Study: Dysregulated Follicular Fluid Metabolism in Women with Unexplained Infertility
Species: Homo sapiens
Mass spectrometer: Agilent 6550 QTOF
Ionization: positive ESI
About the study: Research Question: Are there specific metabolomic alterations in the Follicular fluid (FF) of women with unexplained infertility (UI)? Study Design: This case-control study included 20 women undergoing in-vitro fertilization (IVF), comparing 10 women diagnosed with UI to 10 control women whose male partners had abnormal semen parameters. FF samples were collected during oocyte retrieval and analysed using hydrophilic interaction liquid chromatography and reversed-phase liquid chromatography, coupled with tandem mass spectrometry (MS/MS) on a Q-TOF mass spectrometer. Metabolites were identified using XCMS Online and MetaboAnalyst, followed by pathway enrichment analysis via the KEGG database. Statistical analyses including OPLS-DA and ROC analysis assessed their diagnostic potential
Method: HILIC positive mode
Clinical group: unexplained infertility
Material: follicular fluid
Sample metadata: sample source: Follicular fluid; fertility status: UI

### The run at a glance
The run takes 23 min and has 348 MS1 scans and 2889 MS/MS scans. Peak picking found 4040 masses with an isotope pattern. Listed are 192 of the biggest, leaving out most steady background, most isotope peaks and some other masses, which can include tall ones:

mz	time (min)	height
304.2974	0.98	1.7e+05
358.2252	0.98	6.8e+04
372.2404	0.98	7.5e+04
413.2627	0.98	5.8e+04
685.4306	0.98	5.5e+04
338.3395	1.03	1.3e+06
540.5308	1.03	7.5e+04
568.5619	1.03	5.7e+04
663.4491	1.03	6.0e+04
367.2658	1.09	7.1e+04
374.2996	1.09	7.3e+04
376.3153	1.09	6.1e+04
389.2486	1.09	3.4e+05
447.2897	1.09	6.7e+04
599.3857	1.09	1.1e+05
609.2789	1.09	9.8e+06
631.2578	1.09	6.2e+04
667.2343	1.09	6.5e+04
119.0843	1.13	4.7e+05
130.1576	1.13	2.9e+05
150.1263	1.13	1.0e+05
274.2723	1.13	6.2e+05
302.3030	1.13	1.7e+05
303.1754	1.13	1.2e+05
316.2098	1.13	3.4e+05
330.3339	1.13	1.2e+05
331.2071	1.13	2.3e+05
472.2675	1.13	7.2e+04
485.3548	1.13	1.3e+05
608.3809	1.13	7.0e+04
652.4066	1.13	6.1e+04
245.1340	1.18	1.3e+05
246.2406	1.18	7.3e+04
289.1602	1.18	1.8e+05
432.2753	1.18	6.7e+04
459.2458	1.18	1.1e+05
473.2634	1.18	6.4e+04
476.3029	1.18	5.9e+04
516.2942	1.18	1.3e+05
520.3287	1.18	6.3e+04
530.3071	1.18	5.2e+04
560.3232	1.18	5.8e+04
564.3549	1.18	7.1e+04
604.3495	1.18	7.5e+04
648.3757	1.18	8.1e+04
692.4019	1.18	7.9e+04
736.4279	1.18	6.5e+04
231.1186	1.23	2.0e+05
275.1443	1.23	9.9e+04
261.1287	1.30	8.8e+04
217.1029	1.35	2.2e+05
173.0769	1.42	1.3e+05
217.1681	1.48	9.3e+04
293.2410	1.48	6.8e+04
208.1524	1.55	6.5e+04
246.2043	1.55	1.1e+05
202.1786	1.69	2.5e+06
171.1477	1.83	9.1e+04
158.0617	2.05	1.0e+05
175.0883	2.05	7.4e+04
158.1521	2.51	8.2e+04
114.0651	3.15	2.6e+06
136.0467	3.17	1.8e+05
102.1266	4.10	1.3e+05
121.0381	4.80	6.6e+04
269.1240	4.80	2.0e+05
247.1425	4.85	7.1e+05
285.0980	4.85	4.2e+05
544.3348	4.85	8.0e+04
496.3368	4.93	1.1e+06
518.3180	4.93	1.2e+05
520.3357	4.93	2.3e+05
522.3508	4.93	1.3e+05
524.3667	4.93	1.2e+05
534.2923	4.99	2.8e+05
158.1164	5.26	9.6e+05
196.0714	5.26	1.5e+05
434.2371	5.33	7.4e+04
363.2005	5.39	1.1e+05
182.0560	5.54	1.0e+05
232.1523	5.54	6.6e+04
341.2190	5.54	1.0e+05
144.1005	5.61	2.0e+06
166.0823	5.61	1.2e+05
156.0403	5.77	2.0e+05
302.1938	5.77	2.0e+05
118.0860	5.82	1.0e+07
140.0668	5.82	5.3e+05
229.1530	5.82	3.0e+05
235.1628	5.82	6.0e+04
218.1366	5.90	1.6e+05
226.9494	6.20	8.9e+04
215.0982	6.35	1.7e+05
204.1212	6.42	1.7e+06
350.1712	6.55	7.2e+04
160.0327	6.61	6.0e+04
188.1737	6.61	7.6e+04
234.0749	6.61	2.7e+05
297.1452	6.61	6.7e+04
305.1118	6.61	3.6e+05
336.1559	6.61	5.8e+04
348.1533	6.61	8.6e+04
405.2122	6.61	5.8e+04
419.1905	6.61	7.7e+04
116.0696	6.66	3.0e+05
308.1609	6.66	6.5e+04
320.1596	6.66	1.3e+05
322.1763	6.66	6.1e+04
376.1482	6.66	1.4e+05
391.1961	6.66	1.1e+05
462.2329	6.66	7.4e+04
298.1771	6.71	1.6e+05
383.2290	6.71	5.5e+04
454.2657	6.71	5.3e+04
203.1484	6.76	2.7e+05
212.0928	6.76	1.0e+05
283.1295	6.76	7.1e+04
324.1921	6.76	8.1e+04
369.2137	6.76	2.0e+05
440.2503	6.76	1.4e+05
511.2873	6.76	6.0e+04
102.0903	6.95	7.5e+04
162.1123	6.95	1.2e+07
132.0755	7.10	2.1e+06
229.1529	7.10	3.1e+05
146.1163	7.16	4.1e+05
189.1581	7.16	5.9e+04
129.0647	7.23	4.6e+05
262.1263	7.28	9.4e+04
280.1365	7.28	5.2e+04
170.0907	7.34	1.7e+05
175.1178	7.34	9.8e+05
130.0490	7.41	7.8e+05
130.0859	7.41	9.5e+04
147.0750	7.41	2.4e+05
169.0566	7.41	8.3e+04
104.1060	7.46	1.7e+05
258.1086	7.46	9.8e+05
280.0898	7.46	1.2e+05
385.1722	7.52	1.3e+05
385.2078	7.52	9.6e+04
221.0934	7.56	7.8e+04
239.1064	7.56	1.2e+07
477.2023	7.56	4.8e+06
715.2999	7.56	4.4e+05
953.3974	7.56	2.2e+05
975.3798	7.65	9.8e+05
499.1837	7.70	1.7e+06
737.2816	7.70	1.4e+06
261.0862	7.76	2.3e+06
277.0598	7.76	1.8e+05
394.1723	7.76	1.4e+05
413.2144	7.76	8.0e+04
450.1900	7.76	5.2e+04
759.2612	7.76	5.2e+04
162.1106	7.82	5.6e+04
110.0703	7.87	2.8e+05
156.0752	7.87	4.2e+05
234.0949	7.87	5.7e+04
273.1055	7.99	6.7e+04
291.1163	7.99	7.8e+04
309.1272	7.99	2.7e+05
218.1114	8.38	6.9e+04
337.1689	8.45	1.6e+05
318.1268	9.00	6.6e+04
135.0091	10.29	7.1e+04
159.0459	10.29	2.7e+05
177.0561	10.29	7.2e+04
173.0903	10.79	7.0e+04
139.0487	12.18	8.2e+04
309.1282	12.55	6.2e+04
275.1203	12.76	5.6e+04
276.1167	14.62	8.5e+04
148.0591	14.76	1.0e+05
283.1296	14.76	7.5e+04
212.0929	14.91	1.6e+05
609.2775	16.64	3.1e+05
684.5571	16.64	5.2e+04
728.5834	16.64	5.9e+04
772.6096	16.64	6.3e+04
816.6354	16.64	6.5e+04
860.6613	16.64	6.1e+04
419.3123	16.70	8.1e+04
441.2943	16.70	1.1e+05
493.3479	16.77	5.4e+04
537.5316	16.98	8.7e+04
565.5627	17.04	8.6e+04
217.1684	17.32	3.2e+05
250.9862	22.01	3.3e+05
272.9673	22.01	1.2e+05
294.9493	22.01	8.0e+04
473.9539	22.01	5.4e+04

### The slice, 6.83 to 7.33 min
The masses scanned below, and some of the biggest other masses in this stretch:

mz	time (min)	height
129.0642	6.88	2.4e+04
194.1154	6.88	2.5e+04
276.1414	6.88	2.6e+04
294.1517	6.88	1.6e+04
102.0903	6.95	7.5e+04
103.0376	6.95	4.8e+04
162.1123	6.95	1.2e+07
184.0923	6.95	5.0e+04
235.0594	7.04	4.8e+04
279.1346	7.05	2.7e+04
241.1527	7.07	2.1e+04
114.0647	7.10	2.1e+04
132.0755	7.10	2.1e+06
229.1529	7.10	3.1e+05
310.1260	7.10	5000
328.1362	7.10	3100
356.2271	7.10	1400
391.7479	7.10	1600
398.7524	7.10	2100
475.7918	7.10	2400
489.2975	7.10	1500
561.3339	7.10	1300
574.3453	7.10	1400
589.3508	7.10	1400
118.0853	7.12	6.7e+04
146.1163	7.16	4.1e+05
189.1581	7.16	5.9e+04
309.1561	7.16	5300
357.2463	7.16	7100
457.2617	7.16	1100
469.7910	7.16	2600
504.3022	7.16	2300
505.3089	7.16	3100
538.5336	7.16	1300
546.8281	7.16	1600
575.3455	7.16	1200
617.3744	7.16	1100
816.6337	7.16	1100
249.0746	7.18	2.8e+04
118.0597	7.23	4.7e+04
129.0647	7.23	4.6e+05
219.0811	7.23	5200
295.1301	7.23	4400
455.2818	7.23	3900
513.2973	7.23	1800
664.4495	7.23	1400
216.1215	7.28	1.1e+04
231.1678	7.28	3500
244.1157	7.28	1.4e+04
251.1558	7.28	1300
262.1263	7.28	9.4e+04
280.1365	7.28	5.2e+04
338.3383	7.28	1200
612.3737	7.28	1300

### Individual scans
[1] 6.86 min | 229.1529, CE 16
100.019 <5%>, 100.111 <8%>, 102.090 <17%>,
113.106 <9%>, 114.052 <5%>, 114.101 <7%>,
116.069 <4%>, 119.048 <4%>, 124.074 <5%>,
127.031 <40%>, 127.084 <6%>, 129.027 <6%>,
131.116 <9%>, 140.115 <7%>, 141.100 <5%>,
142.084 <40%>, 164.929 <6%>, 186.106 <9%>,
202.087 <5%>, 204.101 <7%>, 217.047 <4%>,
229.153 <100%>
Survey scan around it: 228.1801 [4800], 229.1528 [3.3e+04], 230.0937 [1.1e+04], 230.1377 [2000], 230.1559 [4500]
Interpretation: Ion formula C11H21N2O3+; adduct and structure open. This scan alone may not settle the call.

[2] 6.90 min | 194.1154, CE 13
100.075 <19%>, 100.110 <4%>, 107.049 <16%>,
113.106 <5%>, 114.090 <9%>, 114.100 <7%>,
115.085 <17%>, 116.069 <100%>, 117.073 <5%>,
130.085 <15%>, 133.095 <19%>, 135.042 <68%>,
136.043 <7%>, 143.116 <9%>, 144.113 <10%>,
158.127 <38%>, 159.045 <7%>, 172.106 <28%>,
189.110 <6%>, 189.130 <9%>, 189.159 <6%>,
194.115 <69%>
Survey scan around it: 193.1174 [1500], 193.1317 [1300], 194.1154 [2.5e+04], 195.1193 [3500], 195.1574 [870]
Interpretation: Tentative composition C11H16NO2+. This spectrum alone may not be enough to confirm it. Confidence 0.64.
Peak formulas, by exact mass: 100.075 = C5H10NO+ (loss of C6H6O) | 107.049 = C7H7O+ (loss of C4H9NO) | 114.090 = C6H12NO+ (loss of C5H4O) | 116.069 = C5H10NO2+ (loss of C6H6) | 130.085 = C6H12NO2+ (loss of C5H4) | 135.042 = C8H7O2+ (loss of C3H9N) | 194.115 = C11H16NO2+ precursor

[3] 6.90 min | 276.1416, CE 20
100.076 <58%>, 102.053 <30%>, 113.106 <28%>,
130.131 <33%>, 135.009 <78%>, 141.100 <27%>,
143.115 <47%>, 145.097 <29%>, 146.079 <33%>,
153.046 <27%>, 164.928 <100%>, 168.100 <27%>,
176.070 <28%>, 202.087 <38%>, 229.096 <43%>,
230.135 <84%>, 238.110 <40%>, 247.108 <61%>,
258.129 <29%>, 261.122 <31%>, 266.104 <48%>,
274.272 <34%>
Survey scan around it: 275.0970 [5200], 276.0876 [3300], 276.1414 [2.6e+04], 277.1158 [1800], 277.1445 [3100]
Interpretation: Ion formula C12H22NO6+; adduct and structure open. This ion alone may not settle the call.

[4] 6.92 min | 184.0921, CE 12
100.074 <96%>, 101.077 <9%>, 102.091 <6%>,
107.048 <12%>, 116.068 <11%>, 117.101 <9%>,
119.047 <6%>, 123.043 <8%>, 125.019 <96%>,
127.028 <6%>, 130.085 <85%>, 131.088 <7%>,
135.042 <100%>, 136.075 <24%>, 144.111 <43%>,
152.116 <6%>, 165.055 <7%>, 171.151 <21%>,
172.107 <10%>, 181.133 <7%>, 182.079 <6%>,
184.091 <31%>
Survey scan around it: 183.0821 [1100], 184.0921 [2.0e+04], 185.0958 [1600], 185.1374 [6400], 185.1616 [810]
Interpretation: Tentative composition C7H15NNaO3+. This ion alone may not settle the call. Confidence 0.79.
Peak formulas, by exact mass: 100.074 = C5H10NO+ (loss of C2H5NaO2) | 102.091 = C5H12NO+ (loss of C2H3NaO2) | 107.048 = C7H7O+ | 125.019 = C4H6NaO3+ (loss of C3H9N) | 130.085 = C6H12NO2+ (loss of CH3NaO) | 184.091 = C7H15NNaO3+ precursor

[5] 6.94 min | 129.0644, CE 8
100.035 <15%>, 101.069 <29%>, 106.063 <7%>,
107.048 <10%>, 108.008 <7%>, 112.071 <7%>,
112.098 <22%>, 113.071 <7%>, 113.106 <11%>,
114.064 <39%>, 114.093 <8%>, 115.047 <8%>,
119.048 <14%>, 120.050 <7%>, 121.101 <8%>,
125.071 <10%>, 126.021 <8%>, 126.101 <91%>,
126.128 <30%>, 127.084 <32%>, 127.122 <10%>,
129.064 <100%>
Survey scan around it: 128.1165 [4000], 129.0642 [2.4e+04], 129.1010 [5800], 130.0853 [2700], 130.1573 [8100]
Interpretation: Tentative composition C5H9N2O2+. Possibly formed in the source.

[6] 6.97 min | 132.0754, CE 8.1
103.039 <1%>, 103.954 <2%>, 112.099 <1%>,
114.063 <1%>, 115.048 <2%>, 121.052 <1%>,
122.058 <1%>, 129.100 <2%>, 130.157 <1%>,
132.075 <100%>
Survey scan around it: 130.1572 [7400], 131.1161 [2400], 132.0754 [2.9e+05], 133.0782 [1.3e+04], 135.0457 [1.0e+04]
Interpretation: Ion formula C4H10N3O2+; adduct and structure open. This scan alone may not settle the call.

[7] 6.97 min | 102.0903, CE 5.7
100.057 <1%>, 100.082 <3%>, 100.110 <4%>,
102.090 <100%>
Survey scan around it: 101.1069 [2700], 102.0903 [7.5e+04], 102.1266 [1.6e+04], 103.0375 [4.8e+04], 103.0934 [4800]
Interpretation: Tentative composition C5H12NO+.

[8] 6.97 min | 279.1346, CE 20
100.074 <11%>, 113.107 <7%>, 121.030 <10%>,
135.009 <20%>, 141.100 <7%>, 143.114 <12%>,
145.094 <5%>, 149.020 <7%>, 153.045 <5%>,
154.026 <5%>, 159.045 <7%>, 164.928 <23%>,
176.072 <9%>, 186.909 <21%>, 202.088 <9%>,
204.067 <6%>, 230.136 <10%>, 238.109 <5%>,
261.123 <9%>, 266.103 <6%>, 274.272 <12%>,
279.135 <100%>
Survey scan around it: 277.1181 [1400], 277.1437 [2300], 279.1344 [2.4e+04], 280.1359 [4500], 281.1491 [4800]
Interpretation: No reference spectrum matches. No formula scored well. Mass differences fit H2O to 261.123. Fragments with one fitting formula: 113.107 C6H13N2+.

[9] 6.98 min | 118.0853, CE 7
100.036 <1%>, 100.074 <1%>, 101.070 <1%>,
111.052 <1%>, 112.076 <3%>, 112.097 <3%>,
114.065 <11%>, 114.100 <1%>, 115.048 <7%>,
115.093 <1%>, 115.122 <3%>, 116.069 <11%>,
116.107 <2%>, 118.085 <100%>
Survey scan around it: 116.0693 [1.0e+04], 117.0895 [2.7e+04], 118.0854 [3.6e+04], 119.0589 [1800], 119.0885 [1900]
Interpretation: Ion formula C5H12NO2+; adduct and structure open.

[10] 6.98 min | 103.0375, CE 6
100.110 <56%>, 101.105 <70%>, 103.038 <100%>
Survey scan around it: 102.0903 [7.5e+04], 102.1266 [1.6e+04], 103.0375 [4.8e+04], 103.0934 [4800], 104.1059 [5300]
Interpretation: Tentative composition C4H7O3+. Possibly formed in the source.

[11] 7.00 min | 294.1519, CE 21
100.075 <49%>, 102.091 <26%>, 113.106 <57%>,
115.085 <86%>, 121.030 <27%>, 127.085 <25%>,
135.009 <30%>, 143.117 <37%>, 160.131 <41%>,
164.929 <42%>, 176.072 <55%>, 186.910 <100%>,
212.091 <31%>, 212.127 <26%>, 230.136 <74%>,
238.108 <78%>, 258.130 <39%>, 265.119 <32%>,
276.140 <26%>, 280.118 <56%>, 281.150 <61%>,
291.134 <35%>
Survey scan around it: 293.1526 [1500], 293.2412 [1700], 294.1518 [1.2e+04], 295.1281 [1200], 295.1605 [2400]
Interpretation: Ion formula C12H24NO7+; adduct and structure open. This scan alone may not settle the call.

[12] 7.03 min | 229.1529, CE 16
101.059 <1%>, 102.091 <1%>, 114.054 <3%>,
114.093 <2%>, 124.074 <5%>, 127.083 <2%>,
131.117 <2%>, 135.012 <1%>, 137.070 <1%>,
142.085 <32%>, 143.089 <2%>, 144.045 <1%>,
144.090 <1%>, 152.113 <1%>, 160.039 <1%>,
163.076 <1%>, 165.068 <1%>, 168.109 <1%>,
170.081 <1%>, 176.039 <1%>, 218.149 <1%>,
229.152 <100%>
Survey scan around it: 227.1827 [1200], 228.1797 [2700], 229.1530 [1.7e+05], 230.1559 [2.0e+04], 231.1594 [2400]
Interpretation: Tentatively Tmap, CC(C(=O)N1CCCC1C(=O)[O-])[N+](C)(C)C (C11H21N2O3, [M]+). This scan alone may not settle the call. Confidence 0.63.
Chance of each structure for C11H20N2O3 [M]+: Tmap, CC(C(=O)N1CCCC1C(=O)[O-])[N+](C)(C)C: 0.63 | not listed: 0.37
Peak formulas, by exact mass: 114.054 = C5H8NO2+ | 124.074 = C7H10NO+ | 131.117 = C6H15N2O+ (loss of C5H6O2) | 142.085 = C7H12NO2+ (loss of C4H9NO) | 229.152 = C11H21N2O3+ precursor

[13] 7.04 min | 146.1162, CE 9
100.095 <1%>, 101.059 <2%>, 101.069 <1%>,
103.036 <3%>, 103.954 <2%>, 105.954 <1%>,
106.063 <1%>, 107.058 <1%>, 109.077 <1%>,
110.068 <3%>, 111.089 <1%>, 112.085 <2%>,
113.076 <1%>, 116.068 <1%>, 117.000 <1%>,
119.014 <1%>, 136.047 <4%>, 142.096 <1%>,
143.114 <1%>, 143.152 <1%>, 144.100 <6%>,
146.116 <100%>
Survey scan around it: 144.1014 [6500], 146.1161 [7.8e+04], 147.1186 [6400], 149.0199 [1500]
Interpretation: Tentative composition C7H16NO2+.

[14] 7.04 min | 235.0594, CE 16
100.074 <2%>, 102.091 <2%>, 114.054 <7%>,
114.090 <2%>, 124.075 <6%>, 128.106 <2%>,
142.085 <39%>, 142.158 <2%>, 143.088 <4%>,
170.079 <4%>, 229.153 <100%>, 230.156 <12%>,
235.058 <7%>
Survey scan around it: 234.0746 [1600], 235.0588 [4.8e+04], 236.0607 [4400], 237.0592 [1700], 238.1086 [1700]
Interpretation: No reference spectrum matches. No formula scored well. Fragments with one fitting formula: 114.054 C5H8NO2+.

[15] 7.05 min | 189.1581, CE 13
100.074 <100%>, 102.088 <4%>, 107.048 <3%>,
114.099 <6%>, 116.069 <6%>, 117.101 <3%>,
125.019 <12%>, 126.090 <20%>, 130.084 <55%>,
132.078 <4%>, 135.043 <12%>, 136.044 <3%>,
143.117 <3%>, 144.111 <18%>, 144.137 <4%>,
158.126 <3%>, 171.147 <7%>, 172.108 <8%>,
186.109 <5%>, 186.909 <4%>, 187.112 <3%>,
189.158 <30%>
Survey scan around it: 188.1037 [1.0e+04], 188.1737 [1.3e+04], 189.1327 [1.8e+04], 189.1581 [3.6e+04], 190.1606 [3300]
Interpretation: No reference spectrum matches. Formula candidates: C9H21N2O2+ 0.88. The first would be C9H20N2O2 as [M+H]+. If C9H21N2O2+: peaks explained: 171.147 C9H19N2O+, 144.137 C8H18NO+, 130.084 C6H12NO2+, 126.090 C7H12NO+, 116.069 C5H10NO2+, 100.074 C5H10NO+. Mass differences fit C3H9N to 130.084.

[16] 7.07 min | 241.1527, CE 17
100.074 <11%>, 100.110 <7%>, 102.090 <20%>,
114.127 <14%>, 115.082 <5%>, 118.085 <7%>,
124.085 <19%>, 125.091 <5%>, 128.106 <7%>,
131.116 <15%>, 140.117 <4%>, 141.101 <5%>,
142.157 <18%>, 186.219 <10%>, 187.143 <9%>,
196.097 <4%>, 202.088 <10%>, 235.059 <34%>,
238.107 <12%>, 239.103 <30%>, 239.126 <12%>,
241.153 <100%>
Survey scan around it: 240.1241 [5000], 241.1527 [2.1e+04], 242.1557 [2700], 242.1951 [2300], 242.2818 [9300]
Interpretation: Tentative composition C12H21N2O3+. This spectrum alone may not be enough to confirm it.

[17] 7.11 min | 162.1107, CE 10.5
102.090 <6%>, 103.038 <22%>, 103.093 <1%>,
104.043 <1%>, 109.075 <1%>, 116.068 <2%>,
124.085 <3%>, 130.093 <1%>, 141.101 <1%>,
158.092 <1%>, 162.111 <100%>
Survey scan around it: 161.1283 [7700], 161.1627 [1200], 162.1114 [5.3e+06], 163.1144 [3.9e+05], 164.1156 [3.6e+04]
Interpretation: Ion formula C7H16NO3+; adduct and structure open. This scan alone may not settle the call. Confidence 0.96.
Peak formulas, by exact mass: 102.090 = C5H12NO+ (loss of C2H4O2) | 103.038 = C4H7O3+ (loss of C3H9N) | 162.111 = C7H16NO3+ precursor

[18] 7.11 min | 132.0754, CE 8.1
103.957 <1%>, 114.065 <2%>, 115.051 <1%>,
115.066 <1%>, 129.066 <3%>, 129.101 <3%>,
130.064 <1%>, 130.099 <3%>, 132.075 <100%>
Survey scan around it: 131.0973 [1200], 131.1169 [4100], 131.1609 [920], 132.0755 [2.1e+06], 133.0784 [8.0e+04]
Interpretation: Ion formula C4H10N3O2+; adduct and structure open. This scan alone may not settle the call.

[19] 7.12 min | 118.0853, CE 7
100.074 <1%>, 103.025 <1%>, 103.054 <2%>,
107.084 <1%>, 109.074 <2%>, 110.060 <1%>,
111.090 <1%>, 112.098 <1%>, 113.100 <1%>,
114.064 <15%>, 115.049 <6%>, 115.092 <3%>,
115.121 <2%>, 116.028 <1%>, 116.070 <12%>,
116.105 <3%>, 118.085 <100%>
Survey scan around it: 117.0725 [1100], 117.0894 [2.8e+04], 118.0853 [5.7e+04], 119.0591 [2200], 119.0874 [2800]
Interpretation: Ion formula C5H12NO2+; adduct and structure open.

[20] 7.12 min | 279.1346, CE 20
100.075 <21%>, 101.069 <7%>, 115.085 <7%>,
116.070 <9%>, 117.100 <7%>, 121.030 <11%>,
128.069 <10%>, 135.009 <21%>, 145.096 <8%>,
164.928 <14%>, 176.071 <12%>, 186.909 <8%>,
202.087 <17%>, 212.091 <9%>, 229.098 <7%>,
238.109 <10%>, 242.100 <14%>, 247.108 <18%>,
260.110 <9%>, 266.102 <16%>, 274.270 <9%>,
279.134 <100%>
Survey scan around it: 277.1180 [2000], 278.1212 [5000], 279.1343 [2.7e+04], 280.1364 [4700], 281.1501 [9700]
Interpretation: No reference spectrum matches. Formula candidates: C11H23N2O4S+ 0.10. Mass differences fit CH4O to 247.108. Fragments with one fitting formula: 145.096 C6H13N2O2+, 116.070 C5H10NO2+, 115.085 C5H11N2O+, 101.069 C4H9N2O+.

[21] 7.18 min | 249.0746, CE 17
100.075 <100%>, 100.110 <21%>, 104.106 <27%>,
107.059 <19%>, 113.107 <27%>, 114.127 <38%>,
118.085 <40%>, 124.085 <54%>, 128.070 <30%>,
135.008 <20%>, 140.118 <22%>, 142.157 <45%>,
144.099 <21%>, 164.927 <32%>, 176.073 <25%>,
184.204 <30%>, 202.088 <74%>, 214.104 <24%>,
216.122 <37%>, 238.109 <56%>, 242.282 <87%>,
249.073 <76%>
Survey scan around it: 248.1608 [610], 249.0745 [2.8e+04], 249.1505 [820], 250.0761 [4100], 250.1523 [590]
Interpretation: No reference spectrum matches. No formula scored well. Fragments with one fitting formula: 128.070 C6H10NO2+, 124.085 C6H10N3+, 118.085 C5H12NO2+, 113.107 C6H13N2+, 107.059 C6H7N2+, 104.106 C5H14NO+. Often a marker: 104.106 (choline); isomers are possible.

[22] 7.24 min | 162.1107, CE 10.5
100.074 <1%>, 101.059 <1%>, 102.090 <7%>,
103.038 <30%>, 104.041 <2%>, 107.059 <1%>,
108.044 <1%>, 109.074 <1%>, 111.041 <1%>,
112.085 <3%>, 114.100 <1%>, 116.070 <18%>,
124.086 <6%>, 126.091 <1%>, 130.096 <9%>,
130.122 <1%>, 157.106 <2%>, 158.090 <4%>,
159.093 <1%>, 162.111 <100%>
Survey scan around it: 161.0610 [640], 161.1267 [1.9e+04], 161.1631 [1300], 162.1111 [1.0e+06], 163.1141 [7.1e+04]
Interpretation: Tentative composition C7H16NO3+. Confidence 0.69.
Peak formulas, by exact mass: 102.090 = C5H12NO+ (loss of C2H4O2) | 103.038 = C4H7O3+ (loss of C3H9N) | 116.070 = C5H10NO2+ (loss of C2H6O)

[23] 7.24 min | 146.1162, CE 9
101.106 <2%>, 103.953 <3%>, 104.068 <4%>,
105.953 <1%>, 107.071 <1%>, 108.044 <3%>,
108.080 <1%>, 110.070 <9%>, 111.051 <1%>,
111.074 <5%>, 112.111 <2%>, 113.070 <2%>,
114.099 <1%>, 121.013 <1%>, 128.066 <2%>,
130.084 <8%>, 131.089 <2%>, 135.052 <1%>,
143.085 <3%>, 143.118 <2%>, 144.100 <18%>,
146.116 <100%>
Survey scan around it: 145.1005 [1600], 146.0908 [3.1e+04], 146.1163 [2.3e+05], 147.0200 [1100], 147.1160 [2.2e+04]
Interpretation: Tentative composition C7H16NO2+.

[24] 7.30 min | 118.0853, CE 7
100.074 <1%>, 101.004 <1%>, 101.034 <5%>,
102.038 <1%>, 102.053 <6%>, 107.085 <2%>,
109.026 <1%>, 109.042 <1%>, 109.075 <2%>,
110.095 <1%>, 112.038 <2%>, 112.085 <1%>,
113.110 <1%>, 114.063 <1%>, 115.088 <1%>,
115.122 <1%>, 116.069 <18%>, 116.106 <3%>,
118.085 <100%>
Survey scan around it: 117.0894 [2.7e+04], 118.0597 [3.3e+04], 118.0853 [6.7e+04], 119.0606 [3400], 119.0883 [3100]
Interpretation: Ion formula C5H12NO2+; adduct and structure open. This scan alone may not settle the call.

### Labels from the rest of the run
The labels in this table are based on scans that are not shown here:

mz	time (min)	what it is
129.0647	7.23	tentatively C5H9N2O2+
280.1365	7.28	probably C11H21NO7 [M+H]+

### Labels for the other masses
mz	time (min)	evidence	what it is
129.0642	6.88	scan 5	tentatively C5H9N2O2+
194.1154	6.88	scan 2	tentatively C11H16NO2+
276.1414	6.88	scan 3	probably C12H22NO6+
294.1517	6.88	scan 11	probably C12H24NO7+
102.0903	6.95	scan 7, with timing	C5H12NO+, probably an in-source fragment of the molecule that gives 162.1123 (C7H16NO3+)
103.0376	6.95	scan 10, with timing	C4H7O3+, probably an in-source fragment of the molecule that gives 162.1123 (C7H16NO3+)
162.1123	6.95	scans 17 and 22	probably C7H16NO3+
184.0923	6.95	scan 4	tentatively C7H15NNaO3+
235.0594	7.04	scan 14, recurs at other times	unlabelled (perhaps background, or a peak's tail)
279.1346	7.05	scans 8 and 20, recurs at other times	unlabelled (perhaps background, or a peak's tail)
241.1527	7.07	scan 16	tentatively C12H21N2O3+
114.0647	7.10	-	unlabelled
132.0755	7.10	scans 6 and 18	probably C4H10N3O2+
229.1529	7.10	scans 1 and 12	tentatively Tmap, C11H21N2O3 [M]+
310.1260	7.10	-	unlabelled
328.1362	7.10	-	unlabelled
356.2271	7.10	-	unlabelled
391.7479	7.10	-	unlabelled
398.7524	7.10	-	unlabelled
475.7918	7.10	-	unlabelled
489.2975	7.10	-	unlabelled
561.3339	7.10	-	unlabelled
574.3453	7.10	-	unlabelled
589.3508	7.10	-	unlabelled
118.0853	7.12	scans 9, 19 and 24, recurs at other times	probably C5H12NO2+ (perhaps background, or a peak's tail)
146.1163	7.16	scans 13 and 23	tentatively C7H16NO2+
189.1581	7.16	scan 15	unlabelled
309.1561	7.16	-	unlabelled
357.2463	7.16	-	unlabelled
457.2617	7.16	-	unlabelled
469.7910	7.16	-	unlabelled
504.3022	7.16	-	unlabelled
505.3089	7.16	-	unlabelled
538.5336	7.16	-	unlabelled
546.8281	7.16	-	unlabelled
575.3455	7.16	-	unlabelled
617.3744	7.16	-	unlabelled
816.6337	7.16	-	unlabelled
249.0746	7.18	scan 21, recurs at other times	unlabelled (perhaps background, or a peak's tail)
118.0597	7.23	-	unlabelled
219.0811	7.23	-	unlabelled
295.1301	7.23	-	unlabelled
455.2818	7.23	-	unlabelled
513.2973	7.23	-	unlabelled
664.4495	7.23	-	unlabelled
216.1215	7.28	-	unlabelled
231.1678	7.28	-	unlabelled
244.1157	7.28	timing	probably [M+H-2H2O]+ of the molecule that gives 280.1365 (C11H21NO7)
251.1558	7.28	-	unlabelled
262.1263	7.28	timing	probably [M+H-H2O]+ of the molecule that gives 280.1365 (C11H21NO7)
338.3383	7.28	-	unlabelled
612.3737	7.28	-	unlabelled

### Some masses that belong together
- At 7.28 min, 3 masses probably come from one molecule, C11H21NO7: 280.1365 [M+H]+, 262.1263 [M+H-H2O]+ and 244.1157 [M+H-2H2O]+.